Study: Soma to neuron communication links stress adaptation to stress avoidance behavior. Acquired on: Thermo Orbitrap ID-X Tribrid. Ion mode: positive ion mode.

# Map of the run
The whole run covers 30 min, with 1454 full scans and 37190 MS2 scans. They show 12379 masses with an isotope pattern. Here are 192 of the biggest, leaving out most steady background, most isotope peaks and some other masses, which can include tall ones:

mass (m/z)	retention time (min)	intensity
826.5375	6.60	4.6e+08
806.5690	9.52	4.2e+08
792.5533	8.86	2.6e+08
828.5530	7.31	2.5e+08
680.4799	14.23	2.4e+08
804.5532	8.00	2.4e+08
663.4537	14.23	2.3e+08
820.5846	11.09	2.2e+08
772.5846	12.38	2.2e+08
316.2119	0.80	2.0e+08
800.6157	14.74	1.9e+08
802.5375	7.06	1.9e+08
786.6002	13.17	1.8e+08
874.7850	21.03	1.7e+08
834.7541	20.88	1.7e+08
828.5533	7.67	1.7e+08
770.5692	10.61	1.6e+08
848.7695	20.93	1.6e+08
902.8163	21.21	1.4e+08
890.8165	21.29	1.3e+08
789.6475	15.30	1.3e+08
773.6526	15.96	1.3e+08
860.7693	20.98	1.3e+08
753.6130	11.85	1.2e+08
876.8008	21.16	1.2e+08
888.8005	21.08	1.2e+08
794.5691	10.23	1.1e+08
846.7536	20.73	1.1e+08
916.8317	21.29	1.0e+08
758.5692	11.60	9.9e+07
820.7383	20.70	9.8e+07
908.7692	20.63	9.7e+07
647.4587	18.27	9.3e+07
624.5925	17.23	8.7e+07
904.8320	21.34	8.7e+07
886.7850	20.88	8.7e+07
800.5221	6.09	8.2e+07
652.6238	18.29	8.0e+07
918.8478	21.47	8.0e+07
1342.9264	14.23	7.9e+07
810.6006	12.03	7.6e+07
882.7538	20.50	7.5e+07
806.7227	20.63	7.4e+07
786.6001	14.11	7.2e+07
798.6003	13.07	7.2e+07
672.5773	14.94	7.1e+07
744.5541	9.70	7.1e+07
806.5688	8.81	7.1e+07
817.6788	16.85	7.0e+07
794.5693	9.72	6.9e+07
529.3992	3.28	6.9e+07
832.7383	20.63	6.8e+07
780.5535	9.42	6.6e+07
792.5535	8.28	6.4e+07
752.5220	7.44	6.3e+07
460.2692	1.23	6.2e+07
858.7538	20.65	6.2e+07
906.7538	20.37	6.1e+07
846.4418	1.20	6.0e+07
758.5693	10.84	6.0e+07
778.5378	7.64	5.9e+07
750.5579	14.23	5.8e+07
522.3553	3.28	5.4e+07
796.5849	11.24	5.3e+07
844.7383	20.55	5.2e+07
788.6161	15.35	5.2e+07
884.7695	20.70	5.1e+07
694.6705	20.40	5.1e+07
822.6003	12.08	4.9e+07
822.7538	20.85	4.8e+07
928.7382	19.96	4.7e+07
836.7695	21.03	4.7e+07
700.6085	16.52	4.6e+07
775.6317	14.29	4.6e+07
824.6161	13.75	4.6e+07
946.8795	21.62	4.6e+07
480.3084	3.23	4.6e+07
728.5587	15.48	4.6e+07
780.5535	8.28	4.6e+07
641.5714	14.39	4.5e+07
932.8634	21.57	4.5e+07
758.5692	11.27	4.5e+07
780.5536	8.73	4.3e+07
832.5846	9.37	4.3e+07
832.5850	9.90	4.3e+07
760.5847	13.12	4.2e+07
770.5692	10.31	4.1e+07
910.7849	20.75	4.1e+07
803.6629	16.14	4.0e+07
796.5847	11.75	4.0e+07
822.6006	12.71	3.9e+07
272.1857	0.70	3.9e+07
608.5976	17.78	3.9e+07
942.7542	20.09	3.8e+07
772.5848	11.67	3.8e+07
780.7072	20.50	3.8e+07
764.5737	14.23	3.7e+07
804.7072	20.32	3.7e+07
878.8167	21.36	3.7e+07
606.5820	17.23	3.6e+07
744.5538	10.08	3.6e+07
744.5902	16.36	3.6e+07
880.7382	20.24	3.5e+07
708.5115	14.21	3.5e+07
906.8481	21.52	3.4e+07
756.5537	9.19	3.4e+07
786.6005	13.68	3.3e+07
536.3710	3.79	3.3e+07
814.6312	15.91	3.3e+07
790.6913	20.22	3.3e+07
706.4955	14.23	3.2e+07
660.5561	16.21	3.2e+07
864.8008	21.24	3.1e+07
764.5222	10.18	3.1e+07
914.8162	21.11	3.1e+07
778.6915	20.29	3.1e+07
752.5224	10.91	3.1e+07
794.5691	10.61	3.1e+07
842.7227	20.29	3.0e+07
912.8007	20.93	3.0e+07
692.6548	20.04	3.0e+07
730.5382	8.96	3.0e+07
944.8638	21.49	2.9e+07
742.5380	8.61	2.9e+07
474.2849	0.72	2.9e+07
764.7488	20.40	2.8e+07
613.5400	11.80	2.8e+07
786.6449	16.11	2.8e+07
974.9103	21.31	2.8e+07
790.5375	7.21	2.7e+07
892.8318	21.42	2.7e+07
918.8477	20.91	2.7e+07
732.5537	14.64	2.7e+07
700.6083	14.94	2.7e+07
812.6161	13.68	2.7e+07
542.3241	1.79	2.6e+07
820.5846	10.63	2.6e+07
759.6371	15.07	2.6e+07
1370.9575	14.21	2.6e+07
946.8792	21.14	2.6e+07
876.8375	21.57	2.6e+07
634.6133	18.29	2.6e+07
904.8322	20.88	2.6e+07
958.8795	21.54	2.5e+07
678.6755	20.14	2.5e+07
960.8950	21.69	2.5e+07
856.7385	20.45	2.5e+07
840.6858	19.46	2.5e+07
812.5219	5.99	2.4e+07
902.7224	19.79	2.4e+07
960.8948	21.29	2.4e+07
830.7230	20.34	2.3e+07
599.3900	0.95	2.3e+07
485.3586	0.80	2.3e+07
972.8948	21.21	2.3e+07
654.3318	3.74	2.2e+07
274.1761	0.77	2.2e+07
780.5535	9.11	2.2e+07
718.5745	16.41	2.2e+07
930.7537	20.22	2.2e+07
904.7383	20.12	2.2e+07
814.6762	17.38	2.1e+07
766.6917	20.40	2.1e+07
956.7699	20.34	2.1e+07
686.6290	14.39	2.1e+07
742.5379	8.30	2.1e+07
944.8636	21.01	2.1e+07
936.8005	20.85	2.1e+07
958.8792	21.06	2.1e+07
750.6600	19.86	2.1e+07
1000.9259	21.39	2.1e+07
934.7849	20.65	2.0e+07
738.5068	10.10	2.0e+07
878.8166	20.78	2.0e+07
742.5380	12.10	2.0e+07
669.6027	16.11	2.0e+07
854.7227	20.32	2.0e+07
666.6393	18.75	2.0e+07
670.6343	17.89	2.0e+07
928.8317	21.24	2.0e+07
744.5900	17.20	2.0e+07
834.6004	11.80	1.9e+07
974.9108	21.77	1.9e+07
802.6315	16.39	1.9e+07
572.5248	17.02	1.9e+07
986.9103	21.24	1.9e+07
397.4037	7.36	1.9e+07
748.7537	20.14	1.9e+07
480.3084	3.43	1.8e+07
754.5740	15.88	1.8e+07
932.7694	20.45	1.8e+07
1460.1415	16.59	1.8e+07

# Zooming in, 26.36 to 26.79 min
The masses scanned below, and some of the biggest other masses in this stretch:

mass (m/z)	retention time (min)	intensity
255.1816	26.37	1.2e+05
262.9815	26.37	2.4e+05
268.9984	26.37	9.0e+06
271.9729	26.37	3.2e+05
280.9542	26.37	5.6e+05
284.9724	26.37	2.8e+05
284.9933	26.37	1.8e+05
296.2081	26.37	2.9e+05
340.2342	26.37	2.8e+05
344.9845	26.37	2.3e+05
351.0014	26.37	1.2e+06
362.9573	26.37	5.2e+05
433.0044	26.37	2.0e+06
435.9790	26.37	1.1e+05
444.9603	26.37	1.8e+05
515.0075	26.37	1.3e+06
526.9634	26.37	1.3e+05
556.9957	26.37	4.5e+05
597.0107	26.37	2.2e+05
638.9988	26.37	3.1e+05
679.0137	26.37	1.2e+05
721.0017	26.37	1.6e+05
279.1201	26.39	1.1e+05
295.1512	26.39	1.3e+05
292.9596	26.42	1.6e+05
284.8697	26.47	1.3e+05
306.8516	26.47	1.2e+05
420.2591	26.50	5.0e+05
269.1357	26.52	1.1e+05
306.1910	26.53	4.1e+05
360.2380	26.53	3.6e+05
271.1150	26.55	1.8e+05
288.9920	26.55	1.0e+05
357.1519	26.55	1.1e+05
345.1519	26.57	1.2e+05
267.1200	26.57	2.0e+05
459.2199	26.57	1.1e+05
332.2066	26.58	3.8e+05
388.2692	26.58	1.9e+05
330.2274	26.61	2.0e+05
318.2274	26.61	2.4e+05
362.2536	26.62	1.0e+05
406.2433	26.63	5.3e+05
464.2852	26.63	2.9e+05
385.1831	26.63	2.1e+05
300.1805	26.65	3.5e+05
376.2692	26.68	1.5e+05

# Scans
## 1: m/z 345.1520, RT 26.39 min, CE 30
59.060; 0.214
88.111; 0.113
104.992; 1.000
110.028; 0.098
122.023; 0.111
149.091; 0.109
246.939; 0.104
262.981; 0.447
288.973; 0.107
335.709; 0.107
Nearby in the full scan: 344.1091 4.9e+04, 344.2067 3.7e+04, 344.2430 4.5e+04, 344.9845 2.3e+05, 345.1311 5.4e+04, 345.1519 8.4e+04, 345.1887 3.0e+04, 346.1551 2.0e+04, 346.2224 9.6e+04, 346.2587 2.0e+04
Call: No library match. No confident formula. By mass alone: 149.091 C5H13N2O3+, 122.023 C6H4NO2+, 88.111 C5H14N+, 59.060 C2H7N2+. The spectrum may be mixed.

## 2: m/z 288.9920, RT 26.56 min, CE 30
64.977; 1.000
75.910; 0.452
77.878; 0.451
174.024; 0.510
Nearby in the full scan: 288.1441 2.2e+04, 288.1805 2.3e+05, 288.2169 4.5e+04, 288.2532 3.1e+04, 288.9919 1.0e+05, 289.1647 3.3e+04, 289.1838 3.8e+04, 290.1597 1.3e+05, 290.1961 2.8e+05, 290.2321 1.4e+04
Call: Reads as inorganic or metal-containing ion. The spectrum may be mixed.

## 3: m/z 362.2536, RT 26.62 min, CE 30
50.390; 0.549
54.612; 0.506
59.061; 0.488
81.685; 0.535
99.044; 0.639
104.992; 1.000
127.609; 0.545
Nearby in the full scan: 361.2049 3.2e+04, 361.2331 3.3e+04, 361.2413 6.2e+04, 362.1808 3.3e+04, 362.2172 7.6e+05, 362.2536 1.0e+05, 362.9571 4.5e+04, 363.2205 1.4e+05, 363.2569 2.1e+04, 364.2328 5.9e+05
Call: Tentative composition C18H36NO6+. This scan alone may not settle the call. Some main peaks are unassigned, so the spectrum may be mixed. The spectrum may be mixed.

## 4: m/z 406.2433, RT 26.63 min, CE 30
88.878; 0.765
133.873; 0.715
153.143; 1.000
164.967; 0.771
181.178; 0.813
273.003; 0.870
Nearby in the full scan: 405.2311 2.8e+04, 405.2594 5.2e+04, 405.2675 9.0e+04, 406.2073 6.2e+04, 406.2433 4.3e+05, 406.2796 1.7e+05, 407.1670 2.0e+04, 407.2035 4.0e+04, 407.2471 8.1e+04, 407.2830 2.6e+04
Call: Tentative composition C19H36NO8+. This scan alone may not settle the call. Some main peaks are unassigned, so the spectrum may be mixed.

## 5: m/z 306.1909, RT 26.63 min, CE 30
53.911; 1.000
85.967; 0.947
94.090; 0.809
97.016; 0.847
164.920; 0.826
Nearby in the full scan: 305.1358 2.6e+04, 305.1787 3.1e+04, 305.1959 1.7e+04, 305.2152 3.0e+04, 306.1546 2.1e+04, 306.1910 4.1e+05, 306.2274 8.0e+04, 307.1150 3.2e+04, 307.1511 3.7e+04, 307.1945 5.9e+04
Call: Tentative composition C14H28NO6+. This scan alone may not settle the call. Some main peaks are unassigned, so the spectrum may be mixed.

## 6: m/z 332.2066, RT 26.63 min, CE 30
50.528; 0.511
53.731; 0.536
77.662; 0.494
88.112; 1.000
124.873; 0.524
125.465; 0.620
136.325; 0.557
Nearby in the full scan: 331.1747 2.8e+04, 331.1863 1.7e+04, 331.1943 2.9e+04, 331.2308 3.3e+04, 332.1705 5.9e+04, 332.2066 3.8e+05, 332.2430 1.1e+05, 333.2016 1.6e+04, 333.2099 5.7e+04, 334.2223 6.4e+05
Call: Tentative composition C16H30NO6+. This scan alone may not settle the call. Some main peaks are unassigned, so the spectrum may be mixed.

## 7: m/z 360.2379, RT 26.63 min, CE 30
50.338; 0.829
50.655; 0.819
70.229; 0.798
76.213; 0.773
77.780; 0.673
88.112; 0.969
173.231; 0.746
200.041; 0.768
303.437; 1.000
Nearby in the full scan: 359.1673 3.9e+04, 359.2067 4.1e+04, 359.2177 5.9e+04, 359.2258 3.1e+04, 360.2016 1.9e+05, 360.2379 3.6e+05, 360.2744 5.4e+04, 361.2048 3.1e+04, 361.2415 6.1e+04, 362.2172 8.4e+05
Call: Tentative composition C18H34NO6+. This scan alone may not settle the call. Some main peaks are unassigned, so the spectrum may be mixed.

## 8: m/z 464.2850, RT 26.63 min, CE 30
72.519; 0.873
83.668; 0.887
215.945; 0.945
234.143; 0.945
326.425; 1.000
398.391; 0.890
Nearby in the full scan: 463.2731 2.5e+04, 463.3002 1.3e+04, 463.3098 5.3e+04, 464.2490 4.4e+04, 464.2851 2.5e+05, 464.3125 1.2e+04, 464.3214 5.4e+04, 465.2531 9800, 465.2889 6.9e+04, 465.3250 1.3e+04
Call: Tentative composition C22H42NO9+. This scan alone may not settle the call. Some main peaks are unassigned, so the spectrum may be mixed.

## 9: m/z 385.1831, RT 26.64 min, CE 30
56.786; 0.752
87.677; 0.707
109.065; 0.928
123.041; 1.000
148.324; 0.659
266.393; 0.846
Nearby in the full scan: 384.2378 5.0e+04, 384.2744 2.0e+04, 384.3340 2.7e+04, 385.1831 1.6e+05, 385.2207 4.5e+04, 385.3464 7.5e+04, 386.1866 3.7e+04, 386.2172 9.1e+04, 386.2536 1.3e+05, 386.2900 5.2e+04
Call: Composition C17H30NaO8+; not identified further. Another ion of the same compound would help confirm this.

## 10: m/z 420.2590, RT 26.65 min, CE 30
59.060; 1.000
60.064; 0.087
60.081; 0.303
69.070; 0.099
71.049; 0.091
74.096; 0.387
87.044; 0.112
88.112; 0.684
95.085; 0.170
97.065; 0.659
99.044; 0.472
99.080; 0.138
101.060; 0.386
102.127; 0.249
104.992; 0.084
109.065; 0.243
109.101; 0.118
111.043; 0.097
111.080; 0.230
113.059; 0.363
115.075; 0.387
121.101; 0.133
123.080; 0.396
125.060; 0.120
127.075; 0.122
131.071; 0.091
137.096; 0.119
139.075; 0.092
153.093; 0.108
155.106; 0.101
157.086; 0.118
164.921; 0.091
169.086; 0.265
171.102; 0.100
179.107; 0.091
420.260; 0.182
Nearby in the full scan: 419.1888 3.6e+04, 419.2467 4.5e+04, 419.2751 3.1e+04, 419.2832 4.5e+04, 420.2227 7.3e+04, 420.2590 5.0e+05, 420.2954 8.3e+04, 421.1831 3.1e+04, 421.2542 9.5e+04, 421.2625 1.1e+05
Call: Tentative composition C20H38NO8+.
Fragment ions: 420.260: precursor; 179.107: C11H15O2+; 171.102: C9H15O3+; 169.086: C9H13O3+; 157.086: C8H13O3+; 155.106: C9H15O2+; 139.075: C8H11O2+; 137.096: C9H13O+; 131.071: C6H11O3+; 127.075: C7H11O2+; 125.060: C7H9O2+; 123.080: C8H11O+; 121.101: C9H13+; 115.075: C6H11O2+; 113.059: C6H9O2+; 111.080: C7H11O+; 111.043: C6H7O2+; 109.101: C8H13+; 109.065: C7H9O+; 101.060: C5H9O2+; 99.080: C6H11O+; 99.044: C5H7O2+; 97.065: C6H9O+; 95.085: C7H11+; 87.044: C4H7O2+; 71.049: C4H7O+; 69.070: C5H9+

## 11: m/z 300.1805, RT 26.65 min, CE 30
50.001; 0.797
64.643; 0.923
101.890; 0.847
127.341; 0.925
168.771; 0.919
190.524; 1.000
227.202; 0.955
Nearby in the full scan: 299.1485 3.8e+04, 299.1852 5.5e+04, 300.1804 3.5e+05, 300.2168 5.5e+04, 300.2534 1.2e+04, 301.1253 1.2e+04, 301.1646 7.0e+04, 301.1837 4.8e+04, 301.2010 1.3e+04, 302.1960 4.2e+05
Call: Composition C15H26NO5+; not identified further. This scan alone may not settle the call. Some main peaks are unassigned, so the spectrum may be mixed.

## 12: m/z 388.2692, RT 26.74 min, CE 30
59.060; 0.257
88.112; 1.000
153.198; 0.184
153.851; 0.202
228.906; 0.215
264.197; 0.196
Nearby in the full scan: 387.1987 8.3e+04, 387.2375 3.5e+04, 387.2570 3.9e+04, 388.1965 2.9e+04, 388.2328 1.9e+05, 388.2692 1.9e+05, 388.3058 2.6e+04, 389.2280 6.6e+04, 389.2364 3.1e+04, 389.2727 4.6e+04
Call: Tentative composition C20H38NO6+. This scan alone may not settle the call. Some main peaks are unassigned, so the spectrum may be mixed. The spectrum may be mixed.

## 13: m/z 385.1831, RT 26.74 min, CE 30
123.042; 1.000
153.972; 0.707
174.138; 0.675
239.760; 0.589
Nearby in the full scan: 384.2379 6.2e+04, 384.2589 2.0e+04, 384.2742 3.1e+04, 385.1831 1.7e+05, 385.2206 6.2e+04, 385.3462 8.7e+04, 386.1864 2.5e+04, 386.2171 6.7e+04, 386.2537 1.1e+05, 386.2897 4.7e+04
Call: Likely formula C17H30O8 ([M+Na]+, ion C17H30NaO8+). Another ion of the same compound would help confirm this. The spectrum may be mixed.
Fragment ions: 123.042: C5H8NaO2+

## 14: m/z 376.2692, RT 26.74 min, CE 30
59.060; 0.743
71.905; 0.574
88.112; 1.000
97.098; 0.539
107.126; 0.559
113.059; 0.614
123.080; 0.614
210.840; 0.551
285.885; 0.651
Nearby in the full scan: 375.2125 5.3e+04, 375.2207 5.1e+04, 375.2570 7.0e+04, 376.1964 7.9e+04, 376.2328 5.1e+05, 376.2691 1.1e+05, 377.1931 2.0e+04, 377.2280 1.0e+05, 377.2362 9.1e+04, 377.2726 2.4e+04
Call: Tentative composition C19H38NO6+. This scan alone may not settle the call. Some main peaks are unassigned, so the spectrum may be mixed. The spectrum may be mixed.

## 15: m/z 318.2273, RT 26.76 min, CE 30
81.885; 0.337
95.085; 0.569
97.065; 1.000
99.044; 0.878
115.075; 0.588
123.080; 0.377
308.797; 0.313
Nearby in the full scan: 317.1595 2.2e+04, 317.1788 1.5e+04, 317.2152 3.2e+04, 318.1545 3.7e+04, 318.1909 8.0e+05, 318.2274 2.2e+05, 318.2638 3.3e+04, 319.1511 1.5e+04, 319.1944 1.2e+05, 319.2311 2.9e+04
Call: Tentative composition C16H32NO5+. The spectrum may be mixed.
Fragment ions: 123.080: C8H11O+; 115.075: C6H11O2+; 99.044: C5H7O2+; 97.065: C6H9O+; 95.085: C7H11+

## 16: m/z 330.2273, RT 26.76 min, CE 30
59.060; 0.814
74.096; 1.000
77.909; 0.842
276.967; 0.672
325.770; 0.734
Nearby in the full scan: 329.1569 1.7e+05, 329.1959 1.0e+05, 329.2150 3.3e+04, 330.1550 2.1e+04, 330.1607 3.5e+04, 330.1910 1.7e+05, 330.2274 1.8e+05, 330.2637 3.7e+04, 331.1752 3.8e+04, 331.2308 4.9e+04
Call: Composition C17H32NO5+; not identified further. This scan alone may not settle the call. Some main peaks are unassigned, so the spectrum may be mixed. The spectrum may be mixed.

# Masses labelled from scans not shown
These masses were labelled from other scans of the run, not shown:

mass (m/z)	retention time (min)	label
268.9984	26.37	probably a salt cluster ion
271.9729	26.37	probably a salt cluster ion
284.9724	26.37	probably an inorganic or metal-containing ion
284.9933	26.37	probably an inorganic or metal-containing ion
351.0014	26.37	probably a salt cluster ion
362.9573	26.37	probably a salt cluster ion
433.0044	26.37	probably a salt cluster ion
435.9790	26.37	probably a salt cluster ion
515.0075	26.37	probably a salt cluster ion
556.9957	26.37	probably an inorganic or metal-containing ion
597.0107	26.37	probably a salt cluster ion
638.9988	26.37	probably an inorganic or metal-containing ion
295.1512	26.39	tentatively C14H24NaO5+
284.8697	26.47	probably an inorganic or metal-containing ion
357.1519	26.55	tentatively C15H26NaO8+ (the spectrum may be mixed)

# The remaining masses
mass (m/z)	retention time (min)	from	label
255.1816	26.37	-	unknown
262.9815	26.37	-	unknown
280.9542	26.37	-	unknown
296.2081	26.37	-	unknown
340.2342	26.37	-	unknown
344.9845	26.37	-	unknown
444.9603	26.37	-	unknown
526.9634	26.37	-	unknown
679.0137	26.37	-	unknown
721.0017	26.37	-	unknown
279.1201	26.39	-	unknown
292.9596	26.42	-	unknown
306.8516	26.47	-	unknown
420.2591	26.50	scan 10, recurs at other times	tentatively C20H38NO8+ (perhaps background, or a peak's tail)
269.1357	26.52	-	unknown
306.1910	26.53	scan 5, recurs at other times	tentatively C14H28NO6+ (the spectrum may be mixed) (perhaps background, or a peak's tail)
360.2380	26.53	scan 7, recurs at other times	tentatively C18H34NO6+ (the spectrum may be mixed) (perhaps background, or a peak's tail)
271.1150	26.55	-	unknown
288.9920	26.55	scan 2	probably an inorganic or metal-containing ion
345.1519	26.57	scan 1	unknown
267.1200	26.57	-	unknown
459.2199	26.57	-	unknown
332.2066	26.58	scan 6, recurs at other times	tentatively C16H30NO6+ (the spectrum may be mixed) (perhaps background, or a peak's tail)
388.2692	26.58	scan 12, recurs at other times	tentatively C20H38NO6+ (the spectrum may be mixed) (perhaps background, or a peak's tail)
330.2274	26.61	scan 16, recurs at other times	probably C17H32NO5+ (the spectrum may be mixed) (perhaps background, or a peak's tail)
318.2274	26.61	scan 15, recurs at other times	tentatively C16H32NO5+ (the spectrum may be mixed) (perhaps background, or a peak's tail)
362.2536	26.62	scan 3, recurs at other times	tentatively C18H36NO6+ (the spectrum may be mixed) (perhaps background, or a peak's tail)
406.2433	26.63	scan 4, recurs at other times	tentatively C19H36NO8+ (the spectrum may be mixed) (perhaps background, or a peak's tail)
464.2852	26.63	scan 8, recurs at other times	tentatively C22H42NO9+ (the spectrum may be mixed) (perhaps background, or a peak's tail)
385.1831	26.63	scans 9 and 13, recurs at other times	probably C17H30O8 [M+Na]+ (the spectrum may be mixed) (perhaps background, or a peak's tail)
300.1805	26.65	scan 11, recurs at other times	probably C15H26NO5+ (the spectrum may be mixed) (perhaps background, or a peak's tail)
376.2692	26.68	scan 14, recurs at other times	tentatively C19H38NO6+ (the spectrum may be mixed) (perhaps background, or a peak's tail)